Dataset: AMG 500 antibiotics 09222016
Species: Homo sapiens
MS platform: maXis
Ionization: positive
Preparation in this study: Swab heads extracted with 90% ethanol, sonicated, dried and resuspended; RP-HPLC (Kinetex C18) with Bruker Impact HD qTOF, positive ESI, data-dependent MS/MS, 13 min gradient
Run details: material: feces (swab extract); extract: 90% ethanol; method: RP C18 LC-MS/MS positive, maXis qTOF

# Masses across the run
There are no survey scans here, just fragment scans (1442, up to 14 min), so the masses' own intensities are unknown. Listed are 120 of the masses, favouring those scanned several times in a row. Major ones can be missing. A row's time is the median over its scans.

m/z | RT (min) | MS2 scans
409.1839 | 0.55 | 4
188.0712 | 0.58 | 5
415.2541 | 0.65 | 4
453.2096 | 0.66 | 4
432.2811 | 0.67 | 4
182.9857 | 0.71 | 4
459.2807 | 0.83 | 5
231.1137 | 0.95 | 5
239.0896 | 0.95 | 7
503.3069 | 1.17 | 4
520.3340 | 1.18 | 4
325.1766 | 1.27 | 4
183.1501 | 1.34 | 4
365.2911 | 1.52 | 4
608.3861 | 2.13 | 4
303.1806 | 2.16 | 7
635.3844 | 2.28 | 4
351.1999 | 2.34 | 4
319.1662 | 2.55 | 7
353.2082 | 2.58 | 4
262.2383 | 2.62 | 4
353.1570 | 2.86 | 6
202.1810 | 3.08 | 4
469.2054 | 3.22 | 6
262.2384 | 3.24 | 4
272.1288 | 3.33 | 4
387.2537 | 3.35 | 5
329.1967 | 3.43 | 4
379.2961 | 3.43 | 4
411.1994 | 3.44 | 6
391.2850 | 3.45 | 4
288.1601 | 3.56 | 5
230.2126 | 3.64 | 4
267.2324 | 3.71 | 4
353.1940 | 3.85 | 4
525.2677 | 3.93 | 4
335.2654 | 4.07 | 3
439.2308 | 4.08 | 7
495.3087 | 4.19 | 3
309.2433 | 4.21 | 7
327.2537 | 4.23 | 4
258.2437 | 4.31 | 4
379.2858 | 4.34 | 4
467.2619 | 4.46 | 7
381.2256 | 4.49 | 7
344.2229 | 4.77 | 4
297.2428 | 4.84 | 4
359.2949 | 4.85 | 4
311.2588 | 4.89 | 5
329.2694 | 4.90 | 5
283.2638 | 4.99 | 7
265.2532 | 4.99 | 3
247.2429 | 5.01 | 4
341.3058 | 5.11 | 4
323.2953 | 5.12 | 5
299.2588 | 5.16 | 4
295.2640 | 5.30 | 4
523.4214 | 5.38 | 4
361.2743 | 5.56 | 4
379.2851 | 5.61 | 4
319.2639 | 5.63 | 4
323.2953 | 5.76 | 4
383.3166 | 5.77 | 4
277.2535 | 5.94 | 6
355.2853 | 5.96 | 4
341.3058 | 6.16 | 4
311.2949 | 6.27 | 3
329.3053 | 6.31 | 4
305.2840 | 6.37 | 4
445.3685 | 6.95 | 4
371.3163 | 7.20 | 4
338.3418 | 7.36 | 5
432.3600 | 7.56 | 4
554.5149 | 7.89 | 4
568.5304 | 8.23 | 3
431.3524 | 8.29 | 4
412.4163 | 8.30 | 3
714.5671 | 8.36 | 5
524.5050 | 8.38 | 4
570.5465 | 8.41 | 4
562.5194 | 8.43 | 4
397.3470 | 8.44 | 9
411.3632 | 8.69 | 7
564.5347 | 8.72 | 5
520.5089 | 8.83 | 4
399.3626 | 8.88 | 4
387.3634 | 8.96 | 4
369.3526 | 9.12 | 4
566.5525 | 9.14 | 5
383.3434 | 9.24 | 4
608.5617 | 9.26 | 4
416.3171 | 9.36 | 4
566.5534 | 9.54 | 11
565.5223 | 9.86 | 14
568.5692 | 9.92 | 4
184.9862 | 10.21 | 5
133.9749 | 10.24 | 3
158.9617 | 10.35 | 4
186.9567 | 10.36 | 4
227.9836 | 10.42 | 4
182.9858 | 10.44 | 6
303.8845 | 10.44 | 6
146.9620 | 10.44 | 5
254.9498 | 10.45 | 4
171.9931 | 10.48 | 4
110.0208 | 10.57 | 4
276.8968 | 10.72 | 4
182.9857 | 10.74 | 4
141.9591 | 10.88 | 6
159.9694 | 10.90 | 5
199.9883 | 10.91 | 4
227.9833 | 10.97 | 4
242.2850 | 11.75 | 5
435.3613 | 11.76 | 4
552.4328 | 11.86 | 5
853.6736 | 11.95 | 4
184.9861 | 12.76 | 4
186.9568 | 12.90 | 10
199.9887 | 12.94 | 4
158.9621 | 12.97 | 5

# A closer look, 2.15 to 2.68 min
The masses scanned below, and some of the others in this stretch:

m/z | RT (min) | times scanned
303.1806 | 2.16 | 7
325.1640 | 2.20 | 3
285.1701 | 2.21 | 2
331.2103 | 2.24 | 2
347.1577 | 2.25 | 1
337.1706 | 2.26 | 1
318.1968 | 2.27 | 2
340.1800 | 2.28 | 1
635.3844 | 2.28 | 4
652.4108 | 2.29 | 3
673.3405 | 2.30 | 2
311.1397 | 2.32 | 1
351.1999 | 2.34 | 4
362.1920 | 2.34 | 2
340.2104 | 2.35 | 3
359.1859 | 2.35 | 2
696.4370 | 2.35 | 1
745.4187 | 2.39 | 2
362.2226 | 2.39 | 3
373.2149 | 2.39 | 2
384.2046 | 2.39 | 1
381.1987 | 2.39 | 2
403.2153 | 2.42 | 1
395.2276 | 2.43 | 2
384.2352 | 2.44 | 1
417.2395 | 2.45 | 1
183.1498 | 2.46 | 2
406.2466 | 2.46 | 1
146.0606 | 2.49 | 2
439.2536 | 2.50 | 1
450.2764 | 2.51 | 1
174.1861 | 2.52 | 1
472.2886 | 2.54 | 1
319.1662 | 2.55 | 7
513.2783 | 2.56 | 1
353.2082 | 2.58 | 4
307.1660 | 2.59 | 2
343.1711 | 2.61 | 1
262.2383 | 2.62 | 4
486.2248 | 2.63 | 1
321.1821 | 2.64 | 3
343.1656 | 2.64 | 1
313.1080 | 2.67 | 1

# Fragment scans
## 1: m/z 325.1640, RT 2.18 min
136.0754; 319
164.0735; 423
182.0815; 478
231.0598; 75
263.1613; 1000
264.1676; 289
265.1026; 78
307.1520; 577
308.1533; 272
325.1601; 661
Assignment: Ranked ion formulas (unconfirmed): C11H26N4O5P+, score 0.57. If right, neutral C11H25N4O5P, [M+H]+. Under C11H26N4O5P+: peaks explained: 307.1520 C11H24N4O4P+, 136.0754 C8H10NO+.

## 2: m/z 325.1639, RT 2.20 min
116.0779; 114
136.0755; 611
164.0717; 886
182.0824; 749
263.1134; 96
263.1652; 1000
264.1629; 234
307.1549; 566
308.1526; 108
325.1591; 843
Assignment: Losses from the precursor: H2O to 307.1549. Ranked ion formulas (unconfirmed): C11H26N4O5P+, score 0.09.

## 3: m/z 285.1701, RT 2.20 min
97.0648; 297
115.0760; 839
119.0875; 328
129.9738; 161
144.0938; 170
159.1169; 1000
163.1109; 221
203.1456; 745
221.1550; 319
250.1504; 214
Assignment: C15H25O5+; most likely C15H24O5 as [M+H]+. No structure assigned.

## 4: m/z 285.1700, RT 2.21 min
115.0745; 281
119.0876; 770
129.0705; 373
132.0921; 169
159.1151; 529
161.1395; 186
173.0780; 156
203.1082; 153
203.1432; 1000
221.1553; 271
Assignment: C15H25O5+; most likely C15H24O5 as [M+H]+. No structure assigned. Much of the strong signal is not assigned to this ion.

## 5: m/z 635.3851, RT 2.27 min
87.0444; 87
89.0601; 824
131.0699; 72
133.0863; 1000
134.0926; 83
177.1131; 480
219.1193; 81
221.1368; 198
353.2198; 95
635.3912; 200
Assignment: Tentatively HO-PEG14-OH, OCCOCCOCCOCCOCCOCCOCCOCCOCCOCCOCCOCCOCCOCCO (C28H58O15, [M+H]+). (p = 0.65). Likely class: Organooxygen compounds.
Chance of each structure for C28H58O15 [M+H]+:
HO-PEG14-OH, OCCOCCOCCOCCOCCOCCOCCOCCOCCOCCOCCOCCOCCOCCO 0.65
other 0.35
Peak formulas, by exact mass:
635.3912: precursor
353.2198: C16H33O8+
177.1131: C8H17O4+
133.0863: C6H13O3+
131.0699: C6H11O3+
89.0601: C4H9O2+
87.0444: C4H7O2+

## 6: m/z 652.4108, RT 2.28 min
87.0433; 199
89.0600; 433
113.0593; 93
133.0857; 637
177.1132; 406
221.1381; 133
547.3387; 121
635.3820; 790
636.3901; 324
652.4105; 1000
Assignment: Elutes with scan 5, and the two masses fit one molecule, C28H58O15, as [M+H]+ there and [M+NH4]+ here. The ion is then C28H62NO15+.
Peak formulas, by exact mass:
652.4105: precursor
547.3387: C27H49NO10+•
221.1381: C10H21O5+
177.1132: C8H17O4+
133.0857: C6H13O3+
113.0593: C6H9O2+
89.0600: C4H9O2+

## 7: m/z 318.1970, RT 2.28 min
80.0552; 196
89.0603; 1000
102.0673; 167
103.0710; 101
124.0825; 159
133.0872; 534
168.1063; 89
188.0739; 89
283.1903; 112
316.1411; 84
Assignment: By mass alone: 89.0603 C4H9O2+. Possible markers: 89.0603 (polyethylene glycol unit).

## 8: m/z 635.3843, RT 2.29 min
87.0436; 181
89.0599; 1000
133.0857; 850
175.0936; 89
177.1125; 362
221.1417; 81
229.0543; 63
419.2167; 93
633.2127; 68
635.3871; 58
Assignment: Likely HO-PEG14-OH, OCCOCCOCCOCCOCCOCCOCCOCCOCCOCCOCCOCCOCCOCCO (C28H58O15, [M+H]+). This scan alone may not settle the call. (p = 0.76).
Chance of each structure for C28H58O15 [M+H]+:
HO-PEG14-OH, OCCOCCOCCOCCOCCOCCOCCOCCOCCOCCOCCOCCOCCOCCO 0.76
other 0.24
Peak formulas, by exact mass:
635.3871: precursor
177.1125: C8H17O4+ (*CCOCCOCCOCCO)
133.0857: C6H13O3+ (*CCOCCOCCO)
89.0599: C4H9O2+ (*CCOCCO)
87.0436: C4H7O2+

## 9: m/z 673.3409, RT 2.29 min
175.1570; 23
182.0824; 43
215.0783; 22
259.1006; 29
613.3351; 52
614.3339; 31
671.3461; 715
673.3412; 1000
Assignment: Appears at about the same time as scan 8, and together they fit one molecule, C28H58O15, as [M+H]+ there and [M+K]+ here. So this ion is probably C28H58KO15+.

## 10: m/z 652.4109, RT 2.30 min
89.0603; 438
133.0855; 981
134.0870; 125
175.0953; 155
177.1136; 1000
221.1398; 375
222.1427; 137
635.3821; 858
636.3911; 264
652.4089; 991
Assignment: Appears at about the same time as scan 8, and the two masses fit one molecule, C28H58O15, as [M+H]+ there and [M+NH4]+ here. Likely HO-PEG14-OH, OCCOCCOCCOCCOCCOCCOCCOCCOCCOCCOCCOCCOCCOCCO (C28H58O15, [M+NH4]+). (p = 0.83). Likely class: Organooxygen compounds.
Chance of each structure for C28H58O15 [M+NH4]+:
HO-PEG14-OH, OCCOCCOCCOCCOCCOCCOCCOCCOCCOCCOCCOCCOCCOCCO 0.83
other 0.17
Peak formulas, by exact mass:
652.4089: precursor
221.1398: C10H21O5+ (*CCOCCOCCOCCOCCO)
177.1136: C8H17O4+ (*CCOCCOCCOCCO)
133.0855: C6H13O3+ (*CCOCCOCCO)
89.0603: C4H9O2+ (*CCOCCO)

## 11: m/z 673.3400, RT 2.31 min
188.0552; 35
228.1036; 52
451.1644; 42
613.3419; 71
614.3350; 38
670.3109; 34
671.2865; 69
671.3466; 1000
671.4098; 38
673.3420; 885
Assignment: Elutes with scan 8, and the two masses fit one molecule, C28H58O15, as [M+H]+ there and [M+K]+ here. The ion is then C28H58KO15+.

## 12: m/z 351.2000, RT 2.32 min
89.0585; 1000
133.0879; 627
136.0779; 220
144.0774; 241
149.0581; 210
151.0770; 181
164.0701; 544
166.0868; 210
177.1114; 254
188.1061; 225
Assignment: Ion formula probably C16H31O8+. This scan alone may not settle the call. Much of the strong signal is not assigned to this ion.

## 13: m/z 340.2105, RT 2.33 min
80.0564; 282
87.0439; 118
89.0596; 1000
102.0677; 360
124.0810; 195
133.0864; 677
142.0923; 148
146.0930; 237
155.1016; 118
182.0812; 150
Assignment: By mass alone: 89.0596 C4H9O2+, 87.0439 C4H7O2+. Possible markers: 89.0596 (polyethylene glycol unit).

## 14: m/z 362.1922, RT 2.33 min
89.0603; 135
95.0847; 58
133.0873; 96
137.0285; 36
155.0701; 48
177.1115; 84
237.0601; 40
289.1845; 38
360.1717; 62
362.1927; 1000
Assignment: By mass alone: 133.0873 C6H13O3+, 89.0603 C4H9O2+. Possible markers: 133.0873 (polyethylene glycol unit), 89.0603 (polyethylene glycol unit).

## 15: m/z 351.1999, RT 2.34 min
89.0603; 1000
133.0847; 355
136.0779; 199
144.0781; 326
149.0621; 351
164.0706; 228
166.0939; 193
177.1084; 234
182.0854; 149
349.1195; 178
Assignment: Ion formula probably C16H31O8+. This scan alone may not settle the call.

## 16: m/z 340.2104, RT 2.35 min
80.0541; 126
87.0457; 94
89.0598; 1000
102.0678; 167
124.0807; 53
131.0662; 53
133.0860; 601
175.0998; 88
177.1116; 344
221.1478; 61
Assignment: By mass alone: 89.0598 C4H9O2+. Possible markers: 89.0598 (polyethylene glycol unit). Ranked ion formulas (unconfirmed): C18H30NO5+, score 0.24.

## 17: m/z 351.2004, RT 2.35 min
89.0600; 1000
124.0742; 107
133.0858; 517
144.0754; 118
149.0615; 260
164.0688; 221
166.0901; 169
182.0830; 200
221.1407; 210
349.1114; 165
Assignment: Ion formula probably C16H31O8+. This scan alone may not settle the call. (p = 0.81).
Peak formulas, by exact mass:
133.0858: C6H13O3+
89.0600: C4H9O2+

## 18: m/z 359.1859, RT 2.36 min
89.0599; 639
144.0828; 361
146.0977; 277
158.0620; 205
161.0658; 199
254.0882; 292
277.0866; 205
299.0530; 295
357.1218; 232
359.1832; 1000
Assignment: By mass alone: 146.0977 C10H12N+, 89.0599 C4H9O2+. Possible markers: 89.0599 (polyethylene glycol unit).

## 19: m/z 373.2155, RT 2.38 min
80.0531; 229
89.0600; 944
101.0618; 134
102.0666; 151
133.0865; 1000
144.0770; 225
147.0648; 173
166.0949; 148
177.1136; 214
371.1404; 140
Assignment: By mass alone: 144.0770 C5H10N3O2+, 89.0600 C4H9O2+. Possible markers: 89.0600 (polyethylene glycol unit).

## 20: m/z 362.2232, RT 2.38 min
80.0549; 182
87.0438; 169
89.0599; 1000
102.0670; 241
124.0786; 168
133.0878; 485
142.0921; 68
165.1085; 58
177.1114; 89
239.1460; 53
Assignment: By mass alone: 89.0599 C4H9O2+, 87.0438 C4H7O2+. Possible markers: 89.0599 (polyethylene glycol unit).

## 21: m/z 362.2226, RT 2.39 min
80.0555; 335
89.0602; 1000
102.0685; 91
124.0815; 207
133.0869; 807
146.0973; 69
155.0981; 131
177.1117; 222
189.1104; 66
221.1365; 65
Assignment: By mass alone: 146.0973 C10H12N+, 133.0869 C6H13O3+, 89.0602 C4H9O2+. Possible markers: 133.0869 (polyethylene glycol unit), 89.0602 (polyethylene glycol unit).

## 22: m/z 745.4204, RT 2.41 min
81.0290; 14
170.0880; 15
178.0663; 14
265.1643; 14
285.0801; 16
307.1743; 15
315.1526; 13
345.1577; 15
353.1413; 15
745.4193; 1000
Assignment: Ion formula probably C32H66NaO17+. This scan alone may not settle the call.

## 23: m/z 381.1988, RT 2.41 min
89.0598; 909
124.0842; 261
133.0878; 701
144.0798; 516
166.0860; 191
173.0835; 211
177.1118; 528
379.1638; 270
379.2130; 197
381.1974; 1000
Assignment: By mass alone: 89.0598 C4H9O2+. Possible markers: 89.0598 (polyethylene glycol unit).

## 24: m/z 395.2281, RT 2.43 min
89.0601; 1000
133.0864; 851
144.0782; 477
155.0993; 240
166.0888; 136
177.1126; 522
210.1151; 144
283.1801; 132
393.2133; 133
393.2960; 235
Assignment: Ion formula probably C18H35O9+. This scan alone may not settle the call. (p = 0.71).
Peak formulas, by exact mass:
177.1126: C8H17O4+
133.0864: C6H13O3+
89.0601: C4H9O2+

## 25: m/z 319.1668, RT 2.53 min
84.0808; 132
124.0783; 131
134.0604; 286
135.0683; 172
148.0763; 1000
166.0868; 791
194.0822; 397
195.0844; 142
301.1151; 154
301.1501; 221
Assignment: C17H23N2O4+; most likely C17H22N2O4 as [M+H]+. No structure assigned. This scan alone may not settle the call. (p = 0.81).
Chance of each structure for C17H22N2O4 [M+H]+:
CCc1c(Cc2[nH]c(C(=O)O)c(C)c2CC)[nH]c(C(=O)O)c1C 0.17
other 0.83
Peak formulas, by exact mass:
194.0822: C10H12NO3+
166.0868: C9H12NO2+
148.0763: C9H10NO+
135.0683: C8H9NO+•
134.0604: C8H8NO+
84.0808: C5H10N+

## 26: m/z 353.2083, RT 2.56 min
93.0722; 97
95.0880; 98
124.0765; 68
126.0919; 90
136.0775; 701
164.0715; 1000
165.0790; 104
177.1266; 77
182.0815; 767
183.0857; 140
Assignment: Ion formula probably C18H29N2O5+. (p = 0.71).
Peak formulas, by exact mass:
182.0815: C9H12NO3+
165.0790: C9H11NO2+•
164.0715: C9H10NO2+
126.0919: C7H12NO+
124.0765: C7H10NO+

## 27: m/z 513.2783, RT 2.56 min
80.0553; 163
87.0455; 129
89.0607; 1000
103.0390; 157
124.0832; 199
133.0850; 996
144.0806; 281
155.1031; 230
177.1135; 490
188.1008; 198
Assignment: By mass alone: 144.0806 C10H10N+, 103.0390 C4H7O3+, 89.0607 C4H9O2+. Possible markers: 89.0607 (polyethylene glycol unit).

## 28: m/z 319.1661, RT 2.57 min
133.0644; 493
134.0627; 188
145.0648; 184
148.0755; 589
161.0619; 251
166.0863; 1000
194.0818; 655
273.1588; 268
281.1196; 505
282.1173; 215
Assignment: Ion formula probably C17H23N2O4+. (p = 0.77).
Peak formulas, by exact mass:
194.0818: C10H12NO3+
166.0863: C9H12NO2+
148.0755: C9H10NO+
145.0648: C10H9O+
133.0644: C9H9O+

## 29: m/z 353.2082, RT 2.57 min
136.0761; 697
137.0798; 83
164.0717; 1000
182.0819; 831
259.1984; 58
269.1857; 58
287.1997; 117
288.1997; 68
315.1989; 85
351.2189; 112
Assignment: Ion formula probably C18H29N2O5+. (p = 0.71).
Peak formulas, by exact mass:
269.1857: C14H25N2O3+
182.0819: C9H12NO3+
164.0717: C9H10NO2+
136.0761: C8H10NO+

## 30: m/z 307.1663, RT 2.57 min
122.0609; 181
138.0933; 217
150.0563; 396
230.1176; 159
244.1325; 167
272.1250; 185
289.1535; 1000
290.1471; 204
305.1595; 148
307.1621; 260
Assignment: Ion formula probably C16H23N2O4+. This scan alone may not settle the call.

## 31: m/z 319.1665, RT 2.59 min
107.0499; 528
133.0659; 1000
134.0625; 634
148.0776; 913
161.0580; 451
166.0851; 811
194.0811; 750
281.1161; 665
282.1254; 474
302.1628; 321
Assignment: Composition C17H23N2O4+; not identified further. This scan alone may not settle the call.

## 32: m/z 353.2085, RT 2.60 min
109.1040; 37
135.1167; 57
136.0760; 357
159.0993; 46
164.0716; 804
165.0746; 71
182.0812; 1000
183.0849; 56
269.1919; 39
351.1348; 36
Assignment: Ion formula probably C18H29N2O5+. (p = 0.71).
Peak formulas, by exact mass:
182.0812: C9H12NO3+
164.0716: C9H10NO2+
136.0760: C8H10NO+
135.1167: C10H15+

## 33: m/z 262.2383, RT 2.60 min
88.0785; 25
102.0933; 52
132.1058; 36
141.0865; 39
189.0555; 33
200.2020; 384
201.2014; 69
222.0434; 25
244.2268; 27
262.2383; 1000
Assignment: C14H32NO3+; most likely C14H31NO3 as [M+H]+. No structure assigned. (p = 0.79).
Peak formulas, by exact mass:
262.2383: precursor
244.2268: C14H30NO2+
200.2020: C12H26NO+

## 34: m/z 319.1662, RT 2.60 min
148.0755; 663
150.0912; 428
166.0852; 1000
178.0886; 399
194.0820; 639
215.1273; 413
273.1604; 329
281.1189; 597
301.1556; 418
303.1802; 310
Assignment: C17H23N2O4+; most likely C17H22N2O4 as [M+H]+. No structure assigned.

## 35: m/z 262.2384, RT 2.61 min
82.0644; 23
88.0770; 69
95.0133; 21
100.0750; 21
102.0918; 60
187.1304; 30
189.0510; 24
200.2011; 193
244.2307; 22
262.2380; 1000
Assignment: C14H32NO3+; most likely C14H31NO3 as [M+H]+. No structure assigned. (p = 0.81).
Peak formulas, by exact mass:
262.2380: precursor
200.2011: C12H26NO+
102.0918: C5H12NO+
100.0750: C5H10NO+
82.0644: C5H8N+

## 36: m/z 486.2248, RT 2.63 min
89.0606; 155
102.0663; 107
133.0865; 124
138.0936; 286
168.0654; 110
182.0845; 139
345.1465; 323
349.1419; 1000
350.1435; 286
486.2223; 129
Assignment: By mass alone: 102.0663 C3H8N3O+, 89.0606 C4H9O2+. Possible markers: 89.0606 (polyethylene glycol unit).

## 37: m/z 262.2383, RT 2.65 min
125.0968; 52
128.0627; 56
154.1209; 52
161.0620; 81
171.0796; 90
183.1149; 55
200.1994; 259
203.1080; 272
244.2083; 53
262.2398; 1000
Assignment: Ion formula probably C14H32NO3+. This scan alone may not settle the call.

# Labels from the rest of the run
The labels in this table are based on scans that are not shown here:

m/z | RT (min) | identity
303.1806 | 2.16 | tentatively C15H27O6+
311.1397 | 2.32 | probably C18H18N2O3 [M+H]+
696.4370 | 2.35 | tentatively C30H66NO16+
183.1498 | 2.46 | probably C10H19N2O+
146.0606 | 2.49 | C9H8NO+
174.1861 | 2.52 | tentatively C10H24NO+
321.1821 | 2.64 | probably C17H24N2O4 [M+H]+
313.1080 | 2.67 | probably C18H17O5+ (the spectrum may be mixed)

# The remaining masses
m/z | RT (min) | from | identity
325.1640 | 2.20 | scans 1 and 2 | unassigned
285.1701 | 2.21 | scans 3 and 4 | probably C15H24O5 [M+H]+
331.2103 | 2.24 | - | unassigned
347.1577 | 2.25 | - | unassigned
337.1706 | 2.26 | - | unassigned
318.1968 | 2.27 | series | probably a PEG-type polymer or detergent, one of a series 44.026 Da apart in neutral mass
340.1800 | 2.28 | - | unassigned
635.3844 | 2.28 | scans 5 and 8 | likely HO-PEG14-OH, C28H58O15 [M+H]+, usually a lab contaminant
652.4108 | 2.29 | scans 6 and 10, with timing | probably [M+NH4]+ of the molecule that gives 635.3844 (likely HO-PEG14-OH), usually a lab contaminant
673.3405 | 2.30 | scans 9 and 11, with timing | probably [M+K]+ of the molecule that gives 635.3844 (likely HO-PEG14-OH), usually a lab contaminant
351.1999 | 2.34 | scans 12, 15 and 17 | tentatively C16H31O8+ (the spectrum may be mixed), in a PEG-type series, so probably a contaminant
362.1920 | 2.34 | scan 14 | unassigned
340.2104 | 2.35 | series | probably a PEG-type polymer or detergent, one of a series 44.026 Da apart in neutral mass
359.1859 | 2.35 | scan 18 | unassigned
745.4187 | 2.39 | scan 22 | tentatively C32H66NaO17+
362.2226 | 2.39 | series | probably a PEG-type polymer or detergent, one of a series 44.026 Da apart in neutral mass
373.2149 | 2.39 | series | probably a PEG-type polymer or detergent, one of a series 44.026 Da apart in neutral mass
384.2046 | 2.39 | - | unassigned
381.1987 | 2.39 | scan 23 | unassigned
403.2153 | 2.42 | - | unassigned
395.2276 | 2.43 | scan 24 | tentatively C18H35O9+, in a PEG-type series, so probably a contaminant
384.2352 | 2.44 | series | probably a PEG-type polymer or detergent, one of a series 44.026 Da apart in neutral mass
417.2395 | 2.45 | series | probably a PEG-type polymer or detergent, one of a series 44.026 Da apart in neutral mass
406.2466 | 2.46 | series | probably a PEG-type polymer or detergent, one of a series 44.026 Da apart in neutral mass
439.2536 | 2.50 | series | probably a PEG-type polymer or detergent, one of a series 44.026 Da apart in neutral mass
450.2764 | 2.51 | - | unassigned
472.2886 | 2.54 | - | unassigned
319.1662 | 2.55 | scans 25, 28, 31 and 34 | probably C17H22N2O4 [M+H]+
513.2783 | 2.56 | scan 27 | unassigned
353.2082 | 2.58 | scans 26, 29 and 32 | tentatively C18H29N2O5+
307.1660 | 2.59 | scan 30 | tentatively C16H23N2O4+
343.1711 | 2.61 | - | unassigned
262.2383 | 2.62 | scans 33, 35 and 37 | probably C14H31NO3 [M+H]+
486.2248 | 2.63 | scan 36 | unassigned
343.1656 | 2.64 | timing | probably [M+Na]+ of the molecule that gives 321.1821 (C17H24N2O4)

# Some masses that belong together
- At 2.28 min, 3 masses probably come from one molecule, likely HO-PEG14-OH (C28H58O15), usually a lab contaminant: 635.3844 [M+H]+, 652.4108 [M+NH4]+ and 673.3405 [M+K]+.
- At 2.64 min, 2 masses probably come from one molecule, C17H24N2O4: 321.1821 [M+H]+ and 343.1656 [M+Na]+.